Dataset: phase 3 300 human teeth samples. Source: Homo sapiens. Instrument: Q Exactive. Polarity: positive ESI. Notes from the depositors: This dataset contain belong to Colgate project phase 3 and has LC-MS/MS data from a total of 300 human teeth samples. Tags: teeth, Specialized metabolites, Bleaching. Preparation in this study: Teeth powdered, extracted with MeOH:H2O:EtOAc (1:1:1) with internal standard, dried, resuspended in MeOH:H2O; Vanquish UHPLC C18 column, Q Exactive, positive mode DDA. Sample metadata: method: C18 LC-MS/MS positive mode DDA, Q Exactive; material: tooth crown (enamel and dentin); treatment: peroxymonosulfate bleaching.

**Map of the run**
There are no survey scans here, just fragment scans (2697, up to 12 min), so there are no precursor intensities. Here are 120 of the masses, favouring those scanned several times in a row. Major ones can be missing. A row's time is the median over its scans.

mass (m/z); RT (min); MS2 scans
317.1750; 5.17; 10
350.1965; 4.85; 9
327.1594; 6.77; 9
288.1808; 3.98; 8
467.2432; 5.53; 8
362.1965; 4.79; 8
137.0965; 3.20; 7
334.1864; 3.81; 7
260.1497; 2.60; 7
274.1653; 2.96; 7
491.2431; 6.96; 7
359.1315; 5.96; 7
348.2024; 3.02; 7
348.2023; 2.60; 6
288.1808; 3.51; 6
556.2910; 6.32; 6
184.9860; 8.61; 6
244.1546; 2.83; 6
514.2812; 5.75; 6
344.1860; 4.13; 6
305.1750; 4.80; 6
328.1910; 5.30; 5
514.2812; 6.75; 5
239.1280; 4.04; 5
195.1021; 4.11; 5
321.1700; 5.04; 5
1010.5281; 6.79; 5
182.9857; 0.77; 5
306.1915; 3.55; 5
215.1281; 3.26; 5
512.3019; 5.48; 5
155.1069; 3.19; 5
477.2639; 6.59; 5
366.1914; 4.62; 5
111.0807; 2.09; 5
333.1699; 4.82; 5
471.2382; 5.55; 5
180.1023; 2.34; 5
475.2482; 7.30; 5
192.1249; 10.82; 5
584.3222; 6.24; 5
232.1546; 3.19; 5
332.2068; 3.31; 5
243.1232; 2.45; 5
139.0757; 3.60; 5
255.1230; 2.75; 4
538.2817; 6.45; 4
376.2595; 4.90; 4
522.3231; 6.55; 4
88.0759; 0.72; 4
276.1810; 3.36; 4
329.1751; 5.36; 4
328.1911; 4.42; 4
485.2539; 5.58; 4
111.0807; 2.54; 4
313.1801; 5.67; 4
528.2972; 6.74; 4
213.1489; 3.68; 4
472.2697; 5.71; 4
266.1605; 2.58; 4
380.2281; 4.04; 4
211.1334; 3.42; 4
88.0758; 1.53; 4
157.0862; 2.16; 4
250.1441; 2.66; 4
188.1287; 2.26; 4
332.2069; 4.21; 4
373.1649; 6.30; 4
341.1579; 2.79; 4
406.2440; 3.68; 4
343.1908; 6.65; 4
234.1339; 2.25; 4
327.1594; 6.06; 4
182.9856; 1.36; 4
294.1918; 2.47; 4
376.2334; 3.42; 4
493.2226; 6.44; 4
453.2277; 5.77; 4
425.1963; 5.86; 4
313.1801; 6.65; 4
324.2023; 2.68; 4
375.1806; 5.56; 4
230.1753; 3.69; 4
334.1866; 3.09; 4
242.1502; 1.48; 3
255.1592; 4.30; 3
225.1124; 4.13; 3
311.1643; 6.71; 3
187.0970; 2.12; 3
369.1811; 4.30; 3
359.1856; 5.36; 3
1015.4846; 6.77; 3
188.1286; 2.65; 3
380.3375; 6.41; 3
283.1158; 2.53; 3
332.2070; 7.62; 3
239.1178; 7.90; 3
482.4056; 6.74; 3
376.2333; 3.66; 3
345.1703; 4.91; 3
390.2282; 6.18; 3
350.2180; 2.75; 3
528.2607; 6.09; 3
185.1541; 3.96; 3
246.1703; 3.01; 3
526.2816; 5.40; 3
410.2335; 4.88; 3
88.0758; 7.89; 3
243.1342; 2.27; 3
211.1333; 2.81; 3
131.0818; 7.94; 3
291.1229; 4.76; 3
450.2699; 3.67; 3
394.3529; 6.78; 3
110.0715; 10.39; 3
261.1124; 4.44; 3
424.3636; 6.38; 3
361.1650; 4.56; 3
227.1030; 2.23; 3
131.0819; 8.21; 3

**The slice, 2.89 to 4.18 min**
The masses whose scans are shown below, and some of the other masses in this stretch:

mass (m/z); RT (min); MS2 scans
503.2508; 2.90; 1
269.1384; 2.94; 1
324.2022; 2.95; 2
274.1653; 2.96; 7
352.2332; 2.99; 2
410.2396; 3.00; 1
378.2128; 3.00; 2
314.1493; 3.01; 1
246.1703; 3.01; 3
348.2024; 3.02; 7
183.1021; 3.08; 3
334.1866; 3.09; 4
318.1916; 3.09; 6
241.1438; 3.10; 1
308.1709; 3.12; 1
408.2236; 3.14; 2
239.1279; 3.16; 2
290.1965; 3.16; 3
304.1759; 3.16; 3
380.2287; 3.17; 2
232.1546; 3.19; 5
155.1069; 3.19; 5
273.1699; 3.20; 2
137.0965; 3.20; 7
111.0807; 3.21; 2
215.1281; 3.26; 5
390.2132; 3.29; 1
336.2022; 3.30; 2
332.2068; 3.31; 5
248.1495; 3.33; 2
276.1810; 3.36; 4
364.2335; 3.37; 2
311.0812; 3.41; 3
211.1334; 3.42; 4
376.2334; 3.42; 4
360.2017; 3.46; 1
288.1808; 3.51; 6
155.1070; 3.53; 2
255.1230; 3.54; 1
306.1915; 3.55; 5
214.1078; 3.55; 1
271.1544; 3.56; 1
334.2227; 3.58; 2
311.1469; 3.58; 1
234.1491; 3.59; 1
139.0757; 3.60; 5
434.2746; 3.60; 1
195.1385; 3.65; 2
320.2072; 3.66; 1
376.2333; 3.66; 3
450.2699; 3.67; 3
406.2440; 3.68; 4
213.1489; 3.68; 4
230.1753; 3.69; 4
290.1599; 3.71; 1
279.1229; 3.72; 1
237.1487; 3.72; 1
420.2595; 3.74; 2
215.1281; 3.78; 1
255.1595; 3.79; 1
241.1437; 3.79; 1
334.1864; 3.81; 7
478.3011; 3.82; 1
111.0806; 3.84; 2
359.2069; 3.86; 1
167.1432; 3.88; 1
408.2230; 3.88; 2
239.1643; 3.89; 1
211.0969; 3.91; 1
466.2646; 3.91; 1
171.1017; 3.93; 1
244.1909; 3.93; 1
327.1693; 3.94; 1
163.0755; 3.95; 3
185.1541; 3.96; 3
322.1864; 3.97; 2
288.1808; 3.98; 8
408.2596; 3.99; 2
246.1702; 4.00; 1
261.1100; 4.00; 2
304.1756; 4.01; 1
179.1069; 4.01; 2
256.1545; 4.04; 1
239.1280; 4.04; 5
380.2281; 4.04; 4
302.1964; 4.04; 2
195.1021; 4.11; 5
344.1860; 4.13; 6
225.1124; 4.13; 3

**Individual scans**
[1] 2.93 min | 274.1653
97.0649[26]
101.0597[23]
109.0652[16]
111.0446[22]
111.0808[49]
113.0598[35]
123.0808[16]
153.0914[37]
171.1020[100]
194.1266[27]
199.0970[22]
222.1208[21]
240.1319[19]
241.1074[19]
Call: Likely formula C13H20O5 ([M+NH4]+, ion C13H24NO5+).
Peak formulas, by exact mass:
m/z 97.0649 C6H9O+
m/z 101.0597 C5H9O2+
m/z 109.0652 C7H9O+
m/z 111.0446 C6H7O2+
m/z 111.0808 C7H11O+
m/z 113.0598 C6H9O2+
m/z 153.0914 C9H13O2+
m/z 171.1020 C9H15O3+
m/z 199.0970 C10H15O4+

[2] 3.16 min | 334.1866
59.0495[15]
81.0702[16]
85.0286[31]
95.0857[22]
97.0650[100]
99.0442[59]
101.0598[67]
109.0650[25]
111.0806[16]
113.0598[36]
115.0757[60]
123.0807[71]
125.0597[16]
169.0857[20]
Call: Likely formula C15H24O7 ([M+NH4]+, ion C15H28NO7+).
Peak formulas, by exact mass:
m/z 59.0495 C3H7O+
m/z 81.0702 C6H9+
m/z 85.0286 C4H5O2+
m/z 95.0857 C7H11+
m/z 97.0650 C6H9O+
m/z 99.0442 C5H7O2+
m/z 101.0598 C5H9O2+
m/z 109.0650 C7H9O+
m/z 111.0806 C7H11O+
m/z 113.0598 C6H9O2+
m/z 115.0757 C6H11O2+
m/z 125.0597 C7H9O2+
m/z 169.0857 C9H13O3+

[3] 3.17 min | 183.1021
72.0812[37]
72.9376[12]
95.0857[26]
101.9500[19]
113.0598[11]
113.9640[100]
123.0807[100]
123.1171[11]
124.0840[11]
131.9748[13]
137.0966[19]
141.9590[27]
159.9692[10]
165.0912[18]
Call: Likely formula C10H14O3 ([M+H]+, ion C10H15O3+). Much of the strong signal is not assigned to this ion.

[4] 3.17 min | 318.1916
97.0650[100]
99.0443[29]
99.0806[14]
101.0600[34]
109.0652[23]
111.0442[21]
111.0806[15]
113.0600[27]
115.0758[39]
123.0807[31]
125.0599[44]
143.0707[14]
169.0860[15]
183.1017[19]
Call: Likely formula C15H24O6 ([M+NH4]+, ion C15H28NO6+).
Peak formulas, by exact mass:
m/z 97.0650 C6H9O+
m/z 99.0443 C5H7O2+
m/z 99.0806 C6H11O+
m/z 101.0600 C5H9O2+
m/z 109.0652 C7H9O+
m/z 111.0442 C6H7O2+
m/z 111.0806 C7H11O+
m/z 113.0600 C6H9O2+
m/z 115.0758 C6H11O2+
m/z 125.0599 C7H9O2+
m/z 143.0707 C7H11O3+
m/z 169.0860 C9H13O3+
m/z 183.1017 C10H15O3+

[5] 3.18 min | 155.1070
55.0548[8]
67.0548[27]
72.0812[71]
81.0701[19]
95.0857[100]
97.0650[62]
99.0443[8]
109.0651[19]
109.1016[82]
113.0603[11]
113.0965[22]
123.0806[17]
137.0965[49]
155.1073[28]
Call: Likely formula C9H14O2 ([M+H]+, ion C9H15O2+).
Peak formulas, by exact mass:
m/z 55.0548 C4H7+
m/z 67.0548 C5H7+
m/z 81.0701 C6H9+
m/z 95.0857 C7H11+
m/z 97.0650 C6H9O+
m/z 99.0443 C5H7O2+
m/z 109.0651 C7H9O+
m/z 109.1016 C8H13+
m/z 113.0603 C6H9O2+
m/z 113.0965 C7H13O+
m/z 137.0965 C9H13O+
m/z 155.1073 precursor

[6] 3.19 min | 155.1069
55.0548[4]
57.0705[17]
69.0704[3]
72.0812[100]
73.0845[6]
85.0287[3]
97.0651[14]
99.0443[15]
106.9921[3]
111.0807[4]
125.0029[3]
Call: Likely formula C9H14O2 ([M+H]+, ion C9H15O2+). Much of the strong signal is not assigned to this ion.

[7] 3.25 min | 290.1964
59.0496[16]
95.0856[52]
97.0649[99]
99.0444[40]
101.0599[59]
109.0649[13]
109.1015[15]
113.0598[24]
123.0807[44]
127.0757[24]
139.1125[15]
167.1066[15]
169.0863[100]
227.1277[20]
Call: Likely formula C14H24O5 ([M+NH4]+, ion C14H28NO5+).
Peak formulas, by exact mass:
m/z 59.0496 C3H7O+
m/z 95.0856 C7H11+
m/z 97.0649 C6H9O+
m/z 99.0444 C5H7O2+
m/z 101.0599 C5H9O2+
m/z 109.0649 C7H9O+
m/z 109.1015 C8H13+
m/z 113.0598 C6H9O2+
m/z 127.0757 C7H11O2+
m/z 139.1125 C9H15O+
m/z 227.1277 C12H19O4+

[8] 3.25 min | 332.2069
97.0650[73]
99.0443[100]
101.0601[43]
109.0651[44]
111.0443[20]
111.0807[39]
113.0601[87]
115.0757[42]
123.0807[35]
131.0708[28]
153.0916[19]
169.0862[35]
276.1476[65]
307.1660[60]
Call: Likely formula C16H26O6 ([M+NH4]+, ion C16H30NO6+).
Peak formulas, by exact mass:
m/z 97.0650 C6H9O+
m/z 99.0443 C5H7O2+
m/z 101.0601 C5H9O2+
m/z 109.0651 C7H9O+
m/z 111.0443 C6H7O2+
m/z 111.0807 C7H11O+
m/z 113.0601 C6H9O2+
m/z 115.0757 C6H11O2+
m/z 131.0708 C6H11O3+
m/z 153.0916 C9H13O2+
m/z 169.0862 C9H13O3+

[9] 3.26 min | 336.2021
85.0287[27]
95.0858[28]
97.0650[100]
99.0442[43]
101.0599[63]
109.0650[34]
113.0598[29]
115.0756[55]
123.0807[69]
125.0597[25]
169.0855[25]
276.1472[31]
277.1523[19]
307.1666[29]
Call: Likely formula C15H26O7 ([M+NH4]+, ion C15H30NO7+).
Peak formulas, by exact mass:
m/z 85.0287 C4H5O2+
m/z 95.0858 C7H11+
m/z 97.0650 C6H9O+
m/z 99.0442 C5H7O2+
m/z 101.0599 C5H9O2+
m/z 109.0650 C7H9O+
m/z 113.0598 C6H9O2+
m/z 115.0756 C6H11O2+
m/z 125.0597 C7H9O2+
m/z 169.0855 C9H13O3+

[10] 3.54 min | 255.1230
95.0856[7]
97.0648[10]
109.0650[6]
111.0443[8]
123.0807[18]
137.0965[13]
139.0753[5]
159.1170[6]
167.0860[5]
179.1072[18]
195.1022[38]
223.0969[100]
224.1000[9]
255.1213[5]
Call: Likely formula C13H18O5 ([M+H]+, ion C13H19O5+).
Peak formulas, by exact mass:
m/z 95.0856 C7H11+
m/z 97.0648 C6H9O+
m/z 109.0650 C7H9O+
m/z 111.0443 C6H7O2+
m/z 137.0965 C9H13O+
m/z 139.0753 C8H11O2+
m/z 159.1170 C12H15+
m/z 179.1072 C11H15O2+
m/z 195.1022 C11H15O3+
m/z 223.0969 C12H15O4+
m/z 255.1213 precursor

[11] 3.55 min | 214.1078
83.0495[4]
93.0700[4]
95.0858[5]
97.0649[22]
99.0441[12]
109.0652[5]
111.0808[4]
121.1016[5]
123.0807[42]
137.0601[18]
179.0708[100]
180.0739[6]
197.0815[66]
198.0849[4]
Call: The ion is C10H16NO4+.
Peak formulas, by exact mass:
m/z 83.0495 C5H7O+
m/z 93.0700 C7H9+
m/z 95.0858 C7H11+
m/z 97.0649 C6H9O+
m/z 99.0441 C5H7O2+
m/z 109.0652 C7H9O+
m/z 121.1016 C9H13+
m/z 137.0601 C8H9O2+
m/z 179.0708 C10H11O3+
m/z 197.0815 C10H13O4+

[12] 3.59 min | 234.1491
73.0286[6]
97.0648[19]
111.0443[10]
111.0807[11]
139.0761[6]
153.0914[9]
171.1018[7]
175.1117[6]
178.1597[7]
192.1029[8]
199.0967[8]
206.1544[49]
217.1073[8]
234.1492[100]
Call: The ion is C14H20NO2+.
Peak formulas, by exact mass:
m/z 73.0286 C3H5O2+
m/z 97.0648 C6H9O+
m/z 111.0443 C6H7O2+
m/z 111.0807 C7H11O+
m/z 139.0761 C8H11O2+
m/z 153.0914 C9H13O2+
m/z 175.1117 C12H15O+
m/z 178.1597 C12H20N+
m/z 192.1029 C11H14NO2+
m/z 206.1544 C13H20NO+
m/z 234.1492 precursor

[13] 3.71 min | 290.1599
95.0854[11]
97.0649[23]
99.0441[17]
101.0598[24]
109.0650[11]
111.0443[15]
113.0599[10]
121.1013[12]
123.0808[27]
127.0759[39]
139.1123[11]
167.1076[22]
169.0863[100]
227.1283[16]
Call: Likely formula C13H20O6 ([M+NH4]+, ion C13H24NO6+).
Peak formulas, by exact mass:
m/z 95.0854 C7H11+
m/z 97.0649 C6H9O+
m/z 99.0441 C5H7O2+
m/z 101.0598 C5H9O2+
m/z 109.0650 C7H9O+
m/z 111.0443 C6H7O2+
m/z 113.0599 C6H9O2+
m/z 121.1013 C9H13+
m/z 127.0759 C7H11O2+
m/z 139.1123 C9H15O+
m/z 167.1076 C10H15O2+
m/z 169.0863 C9H13O3+
m/z 227.1283 C12H19O4+

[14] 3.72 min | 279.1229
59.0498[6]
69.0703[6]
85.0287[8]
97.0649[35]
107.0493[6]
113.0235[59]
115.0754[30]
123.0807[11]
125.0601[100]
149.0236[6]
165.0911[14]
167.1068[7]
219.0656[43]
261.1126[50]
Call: Likely formula C15H18O5 ([M+H]+, ion C15H19O5+).
Peak formulas, by exact mass:
m/z 59.0498 C3H7O+
m/z 69.0703 C5H9+
m/z 85.0287 C4H5O2+
m/z 97.0649 C6H9O+
m/z 107.0493 C7H7O+
m/z 113.0235 C5H5O3+
m/z 115.0754 C6H11O2+
m/z 125.0601 C7H9O2+
m/z 149.0236 C8H5O3+
m/z 165.0911 C10H13O2+
m/z 167.1068 C10H15O2+
m/z 219.0656 C12H11O4+
m/z 261.1126 C15H17O4+

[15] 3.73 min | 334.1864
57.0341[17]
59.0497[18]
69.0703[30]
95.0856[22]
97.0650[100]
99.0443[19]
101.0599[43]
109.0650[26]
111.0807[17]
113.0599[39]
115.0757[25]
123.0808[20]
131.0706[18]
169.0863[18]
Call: Likely formula C15H24O7 ([M+NH4]+, ion C15H28NO7+).
Possible structures for C15H24O7 [M+NH4]+ (probability):
CC1(C)OCC(C2OC(C)(C)OC2C2OC(C)(C)OC2=O)O1: 0.11
something else: 0.89
Peak formulas, by exact mass:
m/z 57.0341 C3H5O+
m/z 59.0497 C3H7O+
m/z 69.0703 C5H9+
m/z 95.0856 C7H11+
m/z 97.0650 C6H9O+
m/z 99.0443 C5H7O2+
m/z 101.0599 C5H9O2+
m/z 109.0650 C7H9O+
m/z 111.0807 C7H11O+
m/z 113.0599 C6H9O2+
m/z 115.0757 C6H11O2+
m/z 131.0706 C6H11O3+
m/z 169.0863 C9H13O3+

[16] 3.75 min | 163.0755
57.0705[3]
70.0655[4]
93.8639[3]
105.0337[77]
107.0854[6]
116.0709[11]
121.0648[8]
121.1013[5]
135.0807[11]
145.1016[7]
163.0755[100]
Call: The ion is C10H11O2+.
Possible structures for C10H10O2 [M+H]+ (probability):
Allyl benzoate, C=CCOC(=O)c1ccccc1: 0.38
Benzoylacetone, CC(=O)CC(=O)c1ccccc1: 0.10
cyclopropyl benzoate, O=C(OC1CC1)c1ccccc1: 0.06
something else: 0.46
Peak formulas, by exact mass:
m/z 105.0337 C7H5O+
m/z 107.0854 C8H11+
m/z 121.0648 C8H9O+
m/z 135.0807 C9H11O+
m/z 163.0755 precursor

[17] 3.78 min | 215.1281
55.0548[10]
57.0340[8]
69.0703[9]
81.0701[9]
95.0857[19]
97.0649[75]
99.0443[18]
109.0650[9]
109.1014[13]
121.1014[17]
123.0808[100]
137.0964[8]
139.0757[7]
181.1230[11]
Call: Likely formula C11H18O4 ([M+H]+, ion C11H19O4+).
Peak formulas, by exact mass:
m/z 55.0548 C4H7+
m/z 57.0340 C3H5O+
m/z 69.0703 C5H9+
m/z 81.0701 C6H9+
m/z 95.0857 C7H11+
m/z 97.0649 C6H9O+
m/z 99.0443 C5H7O2+
m/z 109.0650 C7H9O+
m/z 109.1014 C8H13+
m/z 121.1014 C9H13+
m/z 137.0964 C9H13O+
m/z 139.0757 C8H11O2+

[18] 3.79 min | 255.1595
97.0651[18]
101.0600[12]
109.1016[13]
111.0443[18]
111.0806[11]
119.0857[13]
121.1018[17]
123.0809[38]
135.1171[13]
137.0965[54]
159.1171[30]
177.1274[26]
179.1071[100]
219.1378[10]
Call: The ion is C14H23O4+.
Peak formulas, by exact mass:
m/z 97.0651 C6H9O+
m/z 101.0600 C5H9O2+
m/z 109.1016 C8H13+
m/z 111.0443 C6H7O2+
m/z 111.0806 C7H11O+
m/z 119.0857 C9H11+
m/z 121.1018 C9H13+
m/z 135.1171 C10H15+
m/z 137.0965 C9H13O+
m/z 159.1171 C12H15+
m/z 177.1274 C12H17O+
m/z 179.1071 C11H15O2+
m/z 219.1378 C14H19O2+

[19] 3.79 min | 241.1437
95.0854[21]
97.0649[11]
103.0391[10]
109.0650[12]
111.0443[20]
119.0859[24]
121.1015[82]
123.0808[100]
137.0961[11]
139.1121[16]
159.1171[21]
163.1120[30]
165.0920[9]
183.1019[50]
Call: Likely formula C13H20O4 ([M+H]+, ion C13H21O4+).
Peak formulas, by exact mass:
m/z 95.0854 C7H11+
m/z 97.0649 C6H9O+
m/z 103.0391 C4H7O3+
m/z 109.0650 C7H9O+
m/z 111.0443 C6H7O2+
m/z 119.0859 C9H11+
m/z 121.1015 C9H13+
m/z 137.0961 C9H13O+
m/z 139.1121 C9H15O+
m/z 159.1171 C12H15+
m/z 163.1120 C11H15O+
m/z 165.0920 C10H13O2+
m/z 183.1019 C10H15O3+

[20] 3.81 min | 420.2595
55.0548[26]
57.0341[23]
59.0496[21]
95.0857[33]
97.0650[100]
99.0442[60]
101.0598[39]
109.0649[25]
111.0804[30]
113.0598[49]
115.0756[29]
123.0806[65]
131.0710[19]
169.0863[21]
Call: Likely formula C20H34O8 ([M+NH4]+, ion C20H38NO8+).
Peak formulas, by exact mass:
m/z 55.0548 C4H7+
m/z 57.0341 C3H5O+
m/z 59.0496 C3H7O+
m/z 95.0857 C7H11+
m/z 97.0650 C6H9O+
m/z 99.0442 C5H7O2+
m/z 101.0598 C5H9O2+
m/z 109.0649 C7H9O+
m/z 111.0804 C7H11O+
m/z 113.0598 C6H9O2+
m/z 115.0756 C6H11O2+
m/z 131.0710 C6H11O3+
m/z 169.0863 C9H13O3+

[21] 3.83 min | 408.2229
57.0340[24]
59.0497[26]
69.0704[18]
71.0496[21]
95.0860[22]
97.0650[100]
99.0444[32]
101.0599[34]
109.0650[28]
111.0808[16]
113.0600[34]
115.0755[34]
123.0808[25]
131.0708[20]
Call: Likely formula C18H30O9 ([M+NH4]+, ion C18H34NO9+).
Peak formulas, by exact mass:
m/z 57.0340 C3H5O+
m/z 59.0497 C3H7O+
m/z 69.0704 C5H9+
m/z 71.0496 C4H7O+
m/z 95.0860 C7H11+
m/z 97.0650 C6H9O+
m/z 99.0444 C5H7O2+
m/z 101.0599 C5H9O2+
m/z 109.0650 C7H9O+
m/z 111.0808 C7H11O+
m/z 113.0600 C6H9O2+
m/z 115.0755 C6H11O2+
m/z 131.0708 C6H11O3+

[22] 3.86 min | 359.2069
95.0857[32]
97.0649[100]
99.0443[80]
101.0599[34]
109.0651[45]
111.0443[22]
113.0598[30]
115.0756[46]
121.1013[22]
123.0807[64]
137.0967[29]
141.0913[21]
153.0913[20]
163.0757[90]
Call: The ion is C18H31O7+.
Peak formulas, by exact mass:
m/z 95.0857 C7H11+
m/z 97.0649 C6H9O+
m/z 99.0443 C5H7O2+
m/z 101.0599 C5H9O2+
m/z 109.0651 C7H9O+
m/z 111.0443 C6H7O2+
m/z 113.0598 C6H9O2+
m/z 115.0756 C6H11O2+
m/z 121.1013 C9H13+
m/z 137.0967 C9H13O+
m/z 141.0913 C8H13O2+
m/z 153.0913 C9H13O2+
m/z 163.0757 C10H11O2+

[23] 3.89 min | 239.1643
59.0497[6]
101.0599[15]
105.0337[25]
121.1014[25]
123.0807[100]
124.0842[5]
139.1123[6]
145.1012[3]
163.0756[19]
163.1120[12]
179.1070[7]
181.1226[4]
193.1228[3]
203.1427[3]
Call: The ion is C14H23O3+.
Peak formulas, by exact mass:
m/z 59.0497 C3H7O+
m/z 101.0599 C5H9O2+
m/z 105.0337 C7H5O+
m/z 121.1014 C9H13+
m/z 139.1123 C9H15O+
m/z 163.1120 C11H15O+
m/z 179.1070 C11H15O2+

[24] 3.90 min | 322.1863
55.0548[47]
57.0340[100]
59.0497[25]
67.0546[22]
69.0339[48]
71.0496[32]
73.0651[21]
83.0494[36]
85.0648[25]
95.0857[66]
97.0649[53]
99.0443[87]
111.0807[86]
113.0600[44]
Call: Likely formula C14H24O7 ([M+NH4]+, ion C14H28NO7+).
Possible structures for C14H24O7 [M+NH4]+ (probability):
OCC(COCC1CO1)(COCC1CO1)COCC1CO1: 0.07
1,2,4-tris(oxiran-2-ylmethoxy)pentan-3-ol, CC(OCC1CO1)C(O)C(COCC1CO1)OCC1CO1: 0.03
something else: 0.90
Peak formulas, by exact mass:
m/z 55.0548 C4H7+
m/z 57.0340 C3H5O+
m/z 59.0497 C3H7O+
m/z 67.0546 C5H7+
m/z 69.0339 C4H5O+
m/z 71.0496 C4H7O+
m/z 73.0651 C4H9O+
m/z 83.0494 C5H7O+
m/z 85.0648 C5H9O+
m/z 95.0857 C7H11+
m/z 97.0649 C6H9O+
m/z 99.0443 C5H7O2+
m/z 111.0807 C7H11O+
m/z 113.0600 C6H9O2+

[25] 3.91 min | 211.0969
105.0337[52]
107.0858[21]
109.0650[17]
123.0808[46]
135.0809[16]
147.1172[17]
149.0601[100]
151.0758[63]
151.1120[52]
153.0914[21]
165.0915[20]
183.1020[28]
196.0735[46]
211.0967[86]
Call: Likely formula C11H14O4 ([M+H]+, ion C11H15O4+).
Peak formulas, by exact mass:
m/z 105.0337 C7H5O+
m/z 107.0858 C8H11+
m/z 109.0650 C7H9O+
m/z 135.0809 C9H11O+
m/z 149.0601 C9H9O2+
m/z 151.0758 C9H11O2+
m/z 153.0914 C9H13O2+
m/z 165.0915 C10H13O2+
m/z 183.1020 C10H15O3+
m/z 196.0735 C10H12O4+•
m/z 211.0967 precursor

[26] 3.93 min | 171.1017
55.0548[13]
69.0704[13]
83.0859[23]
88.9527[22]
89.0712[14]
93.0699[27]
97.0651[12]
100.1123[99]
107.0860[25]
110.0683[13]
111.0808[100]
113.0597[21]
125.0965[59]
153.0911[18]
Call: Likely formula C9H14O3 ([M+H]+, ion C9H15O3+).
Peak formulas, by exact mass:
m/z 55.0548 C4H7+
m/z 69.0704 C5H9+
m/z 83.0859 C6H11+
m/z 93.0699 C7H9+
m/z 97.0651 C6H9O+
m/z 107.0860 C8H11+
m/z 111.0808 C7H11O+
m/z 113.0597 C6H9O2+
m/z 125.0965 C8H13O+
m/z 153.0911 C9H13O2+

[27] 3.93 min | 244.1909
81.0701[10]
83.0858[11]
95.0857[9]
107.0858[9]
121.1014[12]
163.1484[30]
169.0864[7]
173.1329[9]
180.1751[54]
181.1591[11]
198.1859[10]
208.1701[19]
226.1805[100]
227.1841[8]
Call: Likely formula C13H25NO3 ([M+H]+, ion C13H26NO3+).
Possible structures for C13H25NO3 [M+H]+ (probability):
13-amino-13-oxotridecanoic acid, NC(=O)CCCCCCCCCCCC(=O)O (in silico): 0.21
something else: 0.79
Peak formulas, by exact mass:
m/z 81.0701 C6H9+
m/z 83.0858 C6H11+
m/z 95.0857 C7H11+
m/z 107.0858 C8H11+
m/z 121.1014 C9H13+
m/z 163.1484 C12H19+
m/z 173.1329 C13H17+
m/z 180.1751 C12H22N+
m/z 181.1591 C12H21O+
m/z 198.1859 C12H24NO+
m/z 208.1701 C13H22NO+
m/z 226.1805 C13H24NO2+

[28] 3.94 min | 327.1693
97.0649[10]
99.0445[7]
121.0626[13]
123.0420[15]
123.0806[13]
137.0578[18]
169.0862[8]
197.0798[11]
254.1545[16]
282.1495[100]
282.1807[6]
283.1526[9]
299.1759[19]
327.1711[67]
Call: Precursor loses CO to 299.1759. Small ions: 99.0445 C5H7O2+, 97.0649 C6H9O+. Formula: undetermined. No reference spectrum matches.

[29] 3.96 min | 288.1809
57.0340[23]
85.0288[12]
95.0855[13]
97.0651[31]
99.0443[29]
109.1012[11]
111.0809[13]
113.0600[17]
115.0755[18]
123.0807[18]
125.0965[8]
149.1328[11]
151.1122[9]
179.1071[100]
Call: Likely formula C14H22O5 ([M+NH4]+, ion C14H26NO5+).
Peak formulas, by exact mass:
m/z 57.0340 C3H5O+
m/z 85.0288 C4H5O2+
m/z 95.0855 C7H11+
m/z 97.0651 C6H9O+
m/z 99.0443 C5H7O2+
m/z 109.1012 C8H13+
m/z 111.0809 C7H11O+
m/z 113.0600 C6H9O2+
m/z 115.0755 C6H11O2+
m/z 125.0965 C8H13O+
m/z 149.1328 C11H17+
m/z 151.1122 C10H15O+
m/z 179.1071 C11H15O2+

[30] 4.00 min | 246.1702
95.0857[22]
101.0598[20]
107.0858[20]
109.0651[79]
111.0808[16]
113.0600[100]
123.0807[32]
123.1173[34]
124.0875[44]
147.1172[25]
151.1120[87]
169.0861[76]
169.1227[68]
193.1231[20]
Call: Likely formula C12H20O4 ([M+NH4]+, ion C12H24NO4+).
Peak formulas, by exact mass:
m/z 95.0857 C7H11+
m/z 101.0598 C5H9O2+
m/z 107.0858 C8H11+
m/z 109.0651 C7H9O+
m/z 111.0808 C7H11O+
m/z 113.0600 C6H9O2+
m/z 123.1173 C9H15+
m/z 147.1172 C11H15+
m/z 151.1120 C10H15O+
m/z 169.0861 C9H13O3+
m/z 169.1227 C10H17O2+
m/z 193.1231 C12H17O2+

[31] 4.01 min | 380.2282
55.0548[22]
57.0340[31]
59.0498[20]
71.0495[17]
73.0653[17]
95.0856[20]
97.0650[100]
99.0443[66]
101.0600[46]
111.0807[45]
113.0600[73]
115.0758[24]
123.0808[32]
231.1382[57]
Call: Likely formula C17H30O8 ([M+NH4]+, ion C17H34NO8+).
Peak formulas, by exact mass:
m/z 55.0548 C4H7+
m/z 57.0340 C3H5O+
m/z 59.0498 C3H7O+
m/z 71.0495 C4H7O+
m/z 73.0653 C4H9O+
m/z 95.0856 C7H11+
m/z 97.0650 C6H9O+
m/z 99.0443 C5H7O2+
m/z 101.0600 C5H9O2+
m/z 111.0807 C7H11O+
m/z 113.0600 C6H9O2+
m/z 115.0758 C6H11O2+
m/z 231.1382 C15H19O2+

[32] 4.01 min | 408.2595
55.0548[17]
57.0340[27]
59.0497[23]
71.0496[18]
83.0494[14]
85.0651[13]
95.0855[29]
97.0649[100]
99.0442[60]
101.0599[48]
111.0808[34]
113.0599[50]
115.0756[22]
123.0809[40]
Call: Likely formula C19H34O8 ([M+NH4]+, ion C19H38NO8+).
Peak formulas, by exact mass:
m/z 55.0548 C4H7+
m/z 57.0340 C3H5O+
m/z 59.0497 C3H7O+
m/z 71.0496 C4H7O+
m/z 83.0494 C5H7O+
m/z 85.0651 C5H9O+
m/z 95.0855 C7H11+
m/z 97.0649 C6H9O+
m/z 99.0442 C5H7O2+
m/z 101.0599 C5H9O2+
m/z 111.0808 C7H11O+
m/z 113.0599 C6H9O2+
m/z 115.0756 C6H11O2+

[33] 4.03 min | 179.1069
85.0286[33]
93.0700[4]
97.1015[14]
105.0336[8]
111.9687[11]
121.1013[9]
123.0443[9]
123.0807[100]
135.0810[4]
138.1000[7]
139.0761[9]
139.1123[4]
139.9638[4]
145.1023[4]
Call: The ion is C11H15O2+.
Peak formulas, by exact mass:
m/z 85.0286 C4H5O2+
m/z 97.1015 C7H13+
m/z 105.0336 C7H5O+
m/z 121.1013 C9H13+
m/z 123.0443 C7H7O2+
m/z 139.0761 C8H11O2+

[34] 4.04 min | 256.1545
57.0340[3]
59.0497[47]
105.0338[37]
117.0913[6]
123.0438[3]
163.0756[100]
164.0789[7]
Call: Likely formula C13H18O4 ([M+NH4]+, ion C13H22NO4+). Likely class: Benzene and substituted derivatives.
Possible structures for C13H18O4 [M+NH4]+ (probability):
1-(2-hydroxypropoxy)propan-2-yl benzoate, CC(O)COCC(C)OC(=O)c1ccccc1: 0.13
1-(1-hydroxypropan-2-yloxy)propan-2-yl benzoate, CC(CO)OCC(C)OC(=O)c1ccccc1: 0.10
2-(2-hydroxypropoxy)propyl benzoate, CC(O)COC(C)COC(=O)c1ccccc1: 0.04
2-(1-hydroxypropan-2-yloxy)propyl benzoate, CC(CO)OC(C)COC(=O)c1ccccc1: 0.03
something else: 0.70
Peak formulas, by exact mass:
m/z 59.0497 C3H7O+
m/z 105.0338 C7H5O+
m/z 117.0913 C6H13O2+
m/z 163.0756 C10H11O2+

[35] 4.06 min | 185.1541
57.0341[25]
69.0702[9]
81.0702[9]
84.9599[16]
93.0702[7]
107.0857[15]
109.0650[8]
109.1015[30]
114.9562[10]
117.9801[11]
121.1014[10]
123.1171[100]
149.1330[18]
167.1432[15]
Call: Likely formula C11H20O2 ([M+H]+, ion C11H21O2+).
Possible structures for C11H20O2 [M+H]+ (probability):
undecane-2,9-dione, CCC(=O)CCCCCCC(C)=O: 0.10
CCC(=O)C1(C)CC(O)CC1(C)C: 0.04
something else: 0.86
Peak formulas, by exact mass:
m/z 57.0341 C3H5O+
m/z 69.0702 C5H9+
m/z 81.0702 C6H9+
m/z 93.0702 C7H9+
m/z 107.0857 C8H11+
m/z 109.1015 C8H13+
m/z 121.1014 C9H13+
m/z 123.1171 C9H15+
m/z 149.1330 C11H17+
m/z 167.1432 C11H19O+

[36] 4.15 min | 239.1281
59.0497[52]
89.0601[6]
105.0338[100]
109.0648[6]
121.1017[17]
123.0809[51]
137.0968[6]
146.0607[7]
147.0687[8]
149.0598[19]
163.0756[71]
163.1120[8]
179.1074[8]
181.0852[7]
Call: Elutes with scan 34, and the two masses fit one molecule, C13H18O4, as [M+NH4]+ there and [M+H]+ here. So this ion is probably C13H19O4+.
Possible structures for C13H18O4 [M+H]+ (probability):
1-(2-hydroxypropoxy)propan-2-yl benzoate, CC(O)COCC(C)OC(=O)c1ccccc1: 0.13
2-(2-hydroxypropoxy)propyl benzoate, CC(O)COC(C)COC(=O)c1ccccc1: 0.04
1-(1-hydroxypropan-2-yloxy)propan-2-yl benzoate, CC(CO)OCC(C)OC(=O)c1ccccc1: 0.03
something else: 0.80
Peak formulas, by exact mass:
m/z 59.0497 C3H7O+
m/z 89.0601 C4H9O2+
m/z 105.0338 C7H5O+
m/z 109.0648 C7H9O+
m/z 121.1017 C9H13+
m/z 137.0968 C9H13O+
m/z 149.0598 C9H9O2+
m/z 163.0756 C10H11O2+
m/z 163.1120 C11H15O+
m/z 179.1074 C11H15O2+

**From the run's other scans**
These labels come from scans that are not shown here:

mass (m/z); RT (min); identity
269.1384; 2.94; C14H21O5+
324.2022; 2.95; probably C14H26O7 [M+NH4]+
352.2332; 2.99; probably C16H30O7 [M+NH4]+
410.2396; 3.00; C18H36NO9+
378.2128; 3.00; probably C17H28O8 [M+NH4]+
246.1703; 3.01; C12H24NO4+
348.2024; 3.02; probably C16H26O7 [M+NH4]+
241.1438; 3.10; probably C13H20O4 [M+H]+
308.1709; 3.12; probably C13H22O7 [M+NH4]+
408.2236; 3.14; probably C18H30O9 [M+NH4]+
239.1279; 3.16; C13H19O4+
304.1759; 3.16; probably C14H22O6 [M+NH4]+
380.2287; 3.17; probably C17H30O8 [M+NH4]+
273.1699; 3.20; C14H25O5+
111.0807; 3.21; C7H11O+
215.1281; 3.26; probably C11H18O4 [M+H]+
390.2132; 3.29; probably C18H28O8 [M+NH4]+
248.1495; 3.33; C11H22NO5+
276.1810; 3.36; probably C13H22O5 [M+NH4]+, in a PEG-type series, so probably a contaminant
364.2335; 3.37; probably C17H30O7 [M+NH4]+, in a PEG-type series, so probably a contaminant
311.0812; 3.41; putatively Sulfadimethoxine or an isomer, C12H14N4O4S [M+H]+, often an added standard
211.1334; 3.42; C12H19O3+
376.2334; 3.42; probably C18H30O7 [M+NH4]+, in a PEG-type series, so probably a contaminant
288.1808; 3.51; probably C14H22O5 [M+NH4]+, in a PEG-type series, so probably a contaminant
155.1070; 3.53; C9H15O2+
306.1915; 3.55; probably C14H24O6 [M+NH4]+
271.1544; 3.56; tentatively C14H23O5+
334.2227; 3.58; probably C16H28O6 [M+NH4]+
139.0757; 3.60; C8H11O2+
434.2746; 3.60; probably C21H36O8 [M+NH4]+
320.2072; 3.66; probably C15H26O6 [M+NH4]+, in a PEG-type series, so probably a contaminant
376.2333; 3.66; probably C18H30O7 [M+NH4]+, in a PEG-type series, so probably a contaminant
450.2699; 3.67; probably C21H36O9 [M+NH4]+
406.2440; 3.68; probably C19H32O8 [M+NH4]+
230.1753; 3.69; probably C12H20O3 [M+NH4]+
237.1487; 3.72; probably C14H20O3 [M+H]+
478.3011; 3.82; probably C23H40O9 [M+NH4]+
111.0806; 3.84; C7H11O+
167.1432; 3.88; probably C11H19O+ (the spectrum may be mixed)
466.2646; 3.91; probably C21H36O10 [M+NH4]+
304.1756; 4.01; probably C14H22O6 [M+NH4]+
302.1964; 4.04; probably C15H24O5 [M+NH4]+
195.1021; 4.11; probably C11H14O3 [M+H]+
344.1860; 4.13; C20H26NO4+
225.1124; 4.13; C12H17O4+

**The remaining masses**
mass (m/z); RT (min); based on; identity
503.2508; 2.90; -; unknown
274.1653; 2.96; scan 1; probably C13H20O5 [M+NH4]+
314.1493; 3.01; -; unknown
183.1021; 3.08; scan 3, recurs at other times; probably C10H14O3 [M+H]+ (the spectrum may be mixed) (perhaps background, or a peak's tail)
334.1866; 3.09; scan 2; probably C15H24O7 [M+NH4]+
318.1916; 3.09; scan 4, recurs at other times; probably C15H24O6 [M+NH4]+ (perhaps background, or a peak's tail)
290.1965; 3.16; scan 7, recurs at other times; probably C14H24O5 [M+NH4]+ (perhaps background, or a peak's tail)
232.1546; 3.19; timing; probably [M+NH4]+ of the molecule that gives 215.1281 (C11H18O4)
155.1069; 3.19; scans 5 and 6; probably C9H14O2 [M+H]+
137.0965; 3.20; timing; probably [M+H-H2O]+ of the molecule that gives 155.1069 (C9H14O2)
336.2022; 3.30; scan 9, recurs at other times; probably C15H26O7 [M+NH4]+ (perhaps background, or a peak's tail)
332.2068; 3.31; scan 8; probably C16H26O6 [M+NH4]+, in a PEG-type series, so probably a contaminant
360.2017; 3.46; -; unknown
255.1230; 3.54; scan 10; probably C13H18O5 [M+H]+
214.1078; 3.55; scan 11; C10H16NO4+
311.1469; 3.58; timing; probably [M+Na]+ of the molecule that gives 306.1915 (C14H24O6)
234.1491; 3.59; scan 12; C14H20NO2+
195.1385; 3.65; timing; probably [M+H-H2O]+ of the molecule that gives 230.1753 (C12H20O3)
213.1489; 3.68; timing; probably [M+H]+ of the molecule that gives 230.1753 (C12H20O3)
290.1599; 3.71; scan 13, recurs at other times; probably C13H20O6 [M+NH4]+ (perhaps background, or a peak's tail)
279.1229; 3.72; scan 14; probably C15H18O5 [M+H]+
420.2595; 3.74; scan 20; probably C20H34O8 [M+NH4]+, in a PEG-type series, so probably a contaminant
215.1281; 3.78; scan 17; probably C11H18O4 [M+H]+
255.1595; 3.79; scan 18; C14H23O4+
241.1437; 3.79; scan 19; probably C13H20O4 [M+H]+
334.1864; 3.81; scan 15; probably C15H24O7 [M+NH4]+
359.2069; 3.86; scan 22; C18H31O7+
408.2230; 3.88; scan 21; probably C18H30O9 [M+NH4]+
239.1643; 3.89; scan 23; C14H23O3+
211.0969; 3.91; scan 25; probably C11H14O4 [M+H]+
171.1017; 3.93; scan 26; probably C9H14O3 [M+H]+
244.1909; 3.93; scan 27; probably C13H25NO3 [M+H]+
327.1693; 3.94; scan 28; unknown
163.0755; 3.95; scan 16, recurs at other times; C10H11O2+ (perhaps background, or a peak's tail)
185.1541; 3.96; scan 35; probably C11H20O2 [M+H]+
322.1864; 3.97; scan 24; probably C14H24O7 [M+NH4]+
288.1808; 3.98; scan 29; probably C14H22O5 [M+NH4]+, in a PEG-type series, so probably a contaminant
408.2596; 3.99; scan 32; probably C19H34O8 [M+NH4]+, in a PEG-type series, so probably a contaminant
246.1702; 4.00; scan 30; probably C12H20O4 [M+NH4]+
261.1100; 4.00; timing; probably [M+Na]+ of the molecule that gives 239.1280 (C13H18O4)
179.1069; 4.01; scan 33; C11H15O2+
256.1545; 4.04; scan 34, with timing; probably [M+NH4]+ of the molecule that gives 239.1280 (C13H18O4)
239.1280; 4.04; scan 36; probably C13H18O4 [M+H]+
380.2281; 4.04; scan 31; probably C17H30O8 [M+NH4]+

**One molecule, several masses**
- At 3.19 min, 2 masses probably come from one molecule, C9H14O2: 155.1069 [M+H]+ and 137.0965 [M+H-H2O]+.
- At 3.26 min, 2 masses probably come from one molecule, C11H18O4: 215.1281 [M+H]+ and 232.1546 [M+NH4]+.
- At 3.55 min, 2 masses probably come from one molecule, C14H24O6: 306.1915 [M+NH4]+ and 311.1469 [M+Na]+.
- At 3.69 min, 3 masses probably come from one molecule, C12H20O3: 230.1753 [M+NH4]+, 213.1489 [M+H]+ and 195.1385 [M+H-H2O]+.
- At 4.04 min, 3 masses probably come from one molecule, C13H18O4: 239.1280 [M+H]+, 261.1100 [M+Na]+ and 256.1545 [M+NH4]+.